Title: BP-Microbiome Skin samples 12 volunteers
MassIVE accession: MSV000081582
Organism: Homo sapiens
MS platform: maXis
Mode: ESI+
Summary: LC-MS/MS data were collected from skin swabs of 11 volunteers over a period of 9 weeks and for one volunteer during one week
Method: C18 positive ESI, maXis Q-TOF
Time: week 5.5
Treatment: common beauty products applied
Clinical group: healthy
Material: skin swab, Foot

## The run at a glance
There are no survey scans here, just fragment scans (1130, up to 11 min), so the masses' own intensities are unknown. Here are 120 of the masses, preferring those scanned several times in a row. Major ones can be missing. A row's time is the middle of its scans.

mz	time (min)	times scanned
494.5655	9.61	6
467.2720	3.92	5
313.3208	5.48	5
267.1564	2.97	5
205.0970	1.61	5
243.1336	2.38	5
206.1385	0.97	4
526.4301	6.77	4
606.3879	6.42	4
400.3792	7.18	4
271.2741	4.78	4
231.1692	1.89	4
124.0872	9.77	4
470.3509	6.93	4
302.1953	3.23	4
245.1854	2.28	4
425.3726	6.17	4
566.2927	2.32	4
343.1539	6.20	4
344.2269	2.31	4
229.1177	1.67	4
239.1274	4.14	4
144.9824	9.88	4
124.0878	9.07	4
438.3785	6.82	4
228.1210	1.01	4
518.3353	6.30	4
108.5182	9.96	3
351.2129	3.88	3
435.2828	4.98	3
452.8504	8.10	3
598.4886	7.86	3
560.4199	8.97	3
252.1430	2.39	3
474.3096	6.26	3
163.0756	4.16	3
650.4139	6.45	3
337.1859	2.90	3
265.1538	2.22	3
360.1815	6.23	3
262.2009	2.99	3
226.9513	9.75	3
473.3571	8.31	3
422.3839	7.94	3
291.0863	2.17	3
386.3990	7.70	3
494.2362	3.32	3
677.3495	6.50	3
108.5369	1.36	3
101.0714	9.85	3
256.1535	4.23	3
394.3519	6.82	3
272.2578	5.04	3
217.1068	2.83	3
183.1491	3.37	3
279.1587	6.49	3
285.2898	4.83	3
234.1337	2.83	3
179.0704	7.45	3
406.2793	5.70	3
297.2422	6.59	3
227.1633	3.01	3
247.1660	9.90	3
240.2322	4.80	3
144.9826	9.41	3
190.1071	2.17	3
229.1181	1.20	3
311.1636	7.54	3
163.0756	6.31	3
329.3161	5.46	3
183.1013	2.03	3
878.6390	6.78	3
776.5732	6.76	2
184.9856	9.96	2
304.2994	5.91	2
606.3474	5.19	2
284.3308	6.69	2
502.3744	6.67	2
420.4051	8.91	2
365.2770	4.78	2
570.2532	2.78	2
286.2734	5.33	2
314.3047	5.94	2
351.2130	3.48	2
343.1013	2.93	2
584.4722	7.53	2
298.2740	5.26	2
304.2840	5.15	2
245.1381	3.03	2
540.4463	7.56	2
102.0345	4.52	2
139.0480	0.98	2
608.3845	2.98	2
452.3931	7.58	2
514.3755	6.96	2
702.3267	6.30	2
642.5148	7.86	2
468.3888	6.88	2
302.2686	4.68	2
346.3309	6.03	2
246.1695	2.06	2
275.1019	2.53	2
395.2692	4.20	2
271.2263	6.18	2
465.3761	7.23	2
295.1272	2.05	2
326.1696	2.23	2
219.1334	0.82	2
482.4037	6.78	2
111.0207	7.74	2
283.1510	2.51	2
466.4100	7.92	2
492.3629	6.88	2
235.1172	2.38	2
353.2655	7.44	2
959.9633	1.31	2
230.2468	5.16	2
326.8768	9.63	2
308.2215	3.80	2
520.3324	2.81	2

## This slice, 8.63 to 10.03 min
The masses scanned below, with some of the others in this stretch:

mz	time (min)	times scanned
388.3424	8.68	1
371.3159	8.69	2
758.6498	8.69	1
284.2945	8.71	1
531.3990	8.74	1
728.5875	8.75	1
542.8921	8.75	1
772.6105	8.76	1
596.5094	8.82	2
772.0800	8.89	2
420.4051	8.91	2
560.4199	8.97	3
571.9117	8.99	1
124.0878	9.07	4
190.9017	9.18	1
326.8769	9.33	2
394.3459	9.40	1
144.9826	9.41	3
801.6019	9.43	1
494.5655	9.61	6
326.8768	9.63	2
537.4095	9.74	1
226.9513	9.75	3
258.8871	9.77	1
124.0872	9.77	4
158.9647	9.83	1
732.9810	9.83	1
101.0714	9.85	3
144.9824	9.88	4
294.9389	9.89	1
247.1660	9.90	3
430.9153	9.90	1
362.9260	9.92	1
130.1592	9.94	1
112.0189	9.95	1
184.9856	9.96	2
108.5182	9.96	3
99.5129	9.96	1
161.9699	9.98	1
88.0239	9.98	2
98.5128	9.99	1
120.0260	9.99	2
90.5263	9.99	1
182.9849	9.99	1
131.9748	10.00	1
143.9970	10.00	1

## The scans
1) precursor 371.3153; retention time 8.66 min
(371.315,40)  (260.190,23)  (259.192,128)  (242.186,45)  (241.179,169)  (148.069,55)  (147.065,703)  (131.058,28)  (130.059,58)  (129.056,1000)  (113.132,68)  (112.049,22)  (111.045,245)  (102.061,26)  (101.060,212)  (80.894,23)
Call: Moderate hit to Di(2-ethylhexyl) adipate, CCCCC(CC)COC(=O)CCCCC(=O)OCC(CC)CCCC; C22H42O4 as [M+H]+. The formula is firmer than the structure. Compound class: Fatty Acyls.
Peaks: 371.315 = C22H43O4+ precursor; 259.192 = C14H27O4+ (loss of C8H16); 241.179 = C14H25O3+ (loss of C8H18O); 147.065 = C6H11O4+; 129.056 = C6H9O3+; 111.045 = C6H7O2+; 101.060 = C5H9O2+

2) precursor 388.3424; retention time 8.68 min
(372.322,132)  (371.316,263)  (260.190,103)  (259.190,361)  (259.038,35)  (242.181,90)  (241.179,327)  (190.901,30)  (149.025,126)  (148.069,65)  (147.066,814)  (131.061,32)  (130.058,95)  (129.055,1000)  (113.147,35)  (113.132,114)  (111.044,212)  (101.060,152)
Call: Elutes with scan 1, and the two masses fit one molecule, C22H42O4, as [M+H]+ there and [M+NH4]+ here. [M+NH4]+ of C22H42O4, probably Di(2-ethylhexyl) adipate, CCCCC(CC)COC(=O)CCCCC(=O)OCC(CC)CCCC. (p = 0.71). Likely class: Fatty Acyls.
Peaks: 371.316 = C22H43O4+ (loss of NH3); 259.190 = C14H27O4+ from *OC(=O)CCCCC(=O)OCC(CC)CCCC; 147.066 = C6H11O4+; 129.055 = C6H9O3+; 113.132 = C8H17+ from *CC(CC)CCCC; 111.044 = C6H7O2+; 101.060 = C5H9O2+
Candidates for C22H42O4 [M+NH4]+, with the chance of each: Di(2-ethylhexyl) adipate, CCCCC(CC)COC(=O)CCCCC(=O)OCC(CC)CCCC: 0.71; Dioctyl adipate, CCCCCCCCOC(=O)CCCCC(=O)OCCCCCCCC: 0.13; bis(6-methylheptyl) hexanedioate, CC(C)CCCCCOC(=O)CCCCC(=O)OCCCCCC(C)C: 0.03; bis(2,2,4-trimethylpentyl) hexanedioate, CC(C)CC(C)(C)COC(=O)CCCCC(=O)OCC(C)(C)CC(C)C: 0.03; not listed: 0.10

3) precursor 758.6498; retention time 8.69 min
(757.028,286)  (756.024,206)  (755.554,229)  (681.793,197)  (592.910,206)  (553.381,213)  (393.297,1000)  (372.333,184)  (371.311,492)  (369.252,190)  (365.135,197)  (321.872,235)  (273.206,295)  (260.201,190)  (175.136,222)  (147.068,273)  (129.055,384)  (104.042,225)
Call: Elutes with scan 2, and the two masses fit one molecule, C22H42O4, as [M+NH4]+ there and [2M+NH4]+ here. The ion is then C44H88NO8+.

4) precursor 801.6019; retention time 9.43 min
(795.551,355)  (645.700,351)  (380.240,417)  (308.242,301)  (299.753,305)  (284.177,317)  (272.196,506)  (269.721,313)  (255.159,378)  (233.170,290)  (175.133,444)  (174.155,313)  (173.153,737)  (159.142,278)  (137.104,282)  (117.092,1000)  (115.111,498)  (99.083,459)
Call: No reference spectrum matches. No confident formula.

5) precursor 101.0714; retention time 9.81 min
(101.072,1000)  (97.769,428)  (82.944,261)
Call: Best ion formula, uncertain: C4H9N2O+. A better scan would help confirm this.

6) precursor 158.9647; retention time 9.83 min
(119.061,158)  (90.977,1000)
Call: Likely salt cluster ion. A better scan would help confirm this. (p = 0.94)

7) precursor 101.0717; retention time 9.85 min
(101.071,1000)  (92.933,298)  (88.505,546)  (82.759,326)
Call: Best ion formula, uncertain: C4H9N2O+. A better scan would help confirm this.

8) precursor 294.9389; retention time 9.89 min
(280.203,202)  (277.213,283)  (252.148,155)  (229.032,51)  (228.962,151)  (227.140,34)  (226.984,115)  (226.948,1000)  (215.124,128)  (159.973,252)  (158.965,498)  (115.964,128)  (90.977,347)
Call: Likely salt cluster ion. A better scan would help confirm this. (p = 0.78)

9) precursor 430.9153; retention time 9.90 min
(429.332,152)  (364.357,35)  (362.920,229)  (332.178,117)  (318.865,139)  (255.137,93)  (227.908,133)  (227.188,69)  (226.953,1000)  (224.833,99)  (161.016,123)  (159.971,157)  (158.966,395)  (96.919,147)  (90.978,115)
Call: Likely salt cluster ion. (p = 0.80)

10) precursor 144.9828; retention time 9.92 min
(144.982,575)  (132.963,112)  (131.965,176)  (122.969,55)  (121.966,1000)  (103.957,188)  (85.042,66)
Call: Best ion formula, uncertain: C5H2N2NaS+. A better scan would help confirm this. Much of the strong signal is not assigned to this ion.

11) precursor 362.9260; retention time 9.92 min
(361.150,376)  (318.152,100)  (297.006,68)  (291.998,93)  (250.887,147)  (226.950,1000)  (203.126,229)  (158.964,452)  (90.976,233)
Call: Likely salt cluster ion. (p = 0.80)

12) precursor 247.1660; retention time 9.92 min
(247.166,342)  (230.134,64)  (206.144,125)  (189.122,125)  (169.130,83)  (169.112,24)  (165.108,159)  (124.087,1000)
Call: Best ion formula, uncertain: C12H19N6+. A better scan would help confirm this. (p = 0.90).
Peaks: 247.166 = C12H19N6+ precursor; 124.087 = C6H10N3+ (loss of C6H9N3)

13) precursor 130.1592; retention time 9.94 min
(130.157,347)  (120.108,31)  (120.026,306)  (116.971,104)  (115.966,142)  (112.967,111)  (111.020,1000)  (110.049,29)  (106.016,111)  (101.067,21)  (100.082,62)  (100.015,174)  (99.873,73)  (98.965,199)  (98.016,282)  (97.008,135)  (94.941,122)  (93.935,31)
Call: Best ion formula, uncertain: C8H20N+. A better scan would help confirm this. Much of the strong signal is not assigned to this ion.

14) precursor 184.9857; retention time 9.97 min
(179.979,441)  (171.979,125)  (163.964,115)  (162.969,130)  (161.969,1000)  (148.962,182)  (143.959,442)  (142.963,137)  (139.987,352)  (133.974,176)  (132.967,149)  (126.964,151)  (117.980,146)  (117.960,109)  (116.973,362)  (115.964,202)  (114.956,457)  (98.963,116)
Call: Likely inorganic or metal-containing ion. A better scan would help confirm this. (p = 0.78)

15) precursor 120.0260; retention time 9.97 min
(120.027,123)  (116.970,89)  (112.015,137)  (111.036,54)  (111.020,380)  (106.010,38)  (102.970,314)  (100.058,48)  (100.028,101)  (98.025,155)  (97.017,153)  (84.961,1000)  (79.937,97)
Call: Likely inorganic or metal-containing ion. (p = 0.80)

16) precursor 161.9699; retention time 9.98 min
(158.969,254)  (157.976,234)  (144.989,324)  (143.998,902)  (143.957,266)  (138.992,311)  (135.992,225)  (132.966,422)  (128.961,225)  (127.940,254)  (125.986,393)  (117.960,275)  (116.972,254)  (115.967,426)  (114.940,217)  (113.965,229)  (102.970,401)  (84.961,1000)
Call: Likely inorganic or metal-containing ion. A better scan would help confirm this. (p = 0.78)

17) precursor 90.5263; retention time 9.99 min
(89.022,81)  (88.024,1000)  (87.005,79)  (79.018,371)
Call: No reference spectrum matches. No confident formula.

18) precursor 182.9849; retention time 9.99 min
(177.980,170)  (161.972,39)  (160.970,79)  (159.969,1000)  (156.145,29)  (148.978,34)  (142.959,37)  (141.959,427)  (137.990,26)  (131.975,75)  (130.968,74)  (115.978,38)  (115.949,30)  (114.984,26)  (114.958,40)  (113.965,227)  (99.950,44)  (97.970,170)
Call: Likely inorganic or metal-containing ion. (p = 0.80)

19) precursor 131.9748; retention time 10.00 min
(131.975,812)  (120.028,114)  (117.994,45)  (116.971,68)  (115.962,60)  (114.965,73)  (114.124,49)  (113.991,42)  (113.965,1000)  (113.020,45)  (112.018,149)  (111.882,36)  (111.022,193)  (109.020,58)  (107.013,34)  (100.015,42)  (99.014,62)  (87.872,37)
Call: Probably not a sample metabolite as such: iron adduct ion, FeC2H6NO2+. A better scan would help confirm this. (p = 0.92)

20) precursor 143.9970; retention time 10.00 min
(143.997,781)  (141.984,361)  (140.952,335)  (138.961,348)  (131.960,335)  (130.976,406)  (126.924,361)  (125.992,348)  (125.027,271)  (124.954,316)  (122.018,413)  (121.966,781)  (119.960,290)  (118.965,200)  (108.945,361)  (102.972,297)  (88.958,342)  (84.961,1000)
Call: Likely inorganic or metal-containing ion. A better scan would help confirm this. (p = 0.70)

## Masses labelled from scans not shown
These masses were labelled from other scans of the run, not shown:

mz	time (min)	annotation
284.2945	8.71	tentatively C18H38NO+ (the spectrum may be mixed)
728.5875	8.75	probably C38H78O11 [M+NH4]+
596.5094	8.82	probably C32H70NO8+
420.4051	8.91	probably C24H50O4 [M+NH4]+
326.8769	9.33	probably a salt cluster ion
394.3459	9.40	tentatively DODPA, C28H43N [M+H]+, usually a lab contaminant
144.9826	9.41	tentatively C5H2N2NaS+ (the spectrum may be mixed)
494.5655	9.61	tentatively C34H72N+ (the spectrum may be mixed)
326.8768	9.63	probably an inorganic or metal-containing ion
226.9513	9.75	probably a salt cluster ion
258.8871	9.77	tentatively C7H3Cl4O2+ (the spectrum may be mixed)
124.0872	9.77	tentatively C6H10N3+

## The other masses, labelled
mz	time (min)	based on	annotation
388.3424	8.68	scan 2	likely Di(2-ethylhexyl) adipate, C22H42O4 [M+NH4]+, usually a lab contaminant
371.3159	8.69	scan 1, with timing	probably [M+H]+ of the molecule that gives 388.3424 (likely Di(2-ethylhexyl) adipate), usually a lab contaminant
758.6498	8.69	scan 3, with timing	probably [2M+NH4]+ of the molecule that gives 388.3424 (likely Di(2-ethylhexyl) adipate), usually a lab contaminant
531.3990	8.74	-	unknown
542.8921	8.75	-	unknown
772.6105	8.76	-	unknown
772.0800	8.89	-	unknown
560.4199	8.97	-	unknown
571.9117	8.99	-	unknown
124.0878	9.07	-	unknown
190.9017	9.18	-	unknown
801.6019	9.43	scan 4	unknown
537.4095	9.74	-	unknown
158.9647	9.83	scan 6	probably a salt cluster ion
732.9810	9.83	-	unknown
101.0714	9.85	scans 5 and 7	tentatively C4H9N2O+
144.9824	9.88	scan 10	tentatively C5H2N2NaS+ (the spectrum may be mixed)
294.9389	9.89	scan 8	probably a salt cluster ion
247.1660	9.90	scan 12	tentatively C12H19N6+
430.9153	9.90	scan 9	probably a salt cluster ion
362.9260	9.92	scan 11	probably a salt cluster ion
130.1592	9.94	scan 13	tentatively C8H20N+ (the spectrum may be mixed)
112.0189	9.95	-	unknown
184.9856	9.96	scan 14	probably an inorganic or metal-containing ion
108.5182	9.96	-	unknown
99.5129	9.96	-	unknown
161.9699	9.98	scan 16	probably an inorganic or metal-containing ion
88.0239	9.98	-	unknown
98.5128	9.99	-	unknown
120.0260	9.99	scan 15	probably an inorganic or metal-containing ion
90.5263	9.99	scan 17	unknown
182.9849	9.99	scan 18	probably an inorganic or metal-containing ion
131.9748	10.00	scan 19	probably an iron adduct ion
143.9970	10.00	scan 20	probably an inorganic or metal-containing ion

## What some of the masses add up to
- At 8.68 min, 3 masses probably come from one molecule, likely Di(2-ethylhexyl) adipate (C22H42O4), usually a lab contaminant: 388.3424 [M+NH4]+, 371.3159 [M+H]+ and 758.6498 [2M+NH4]+.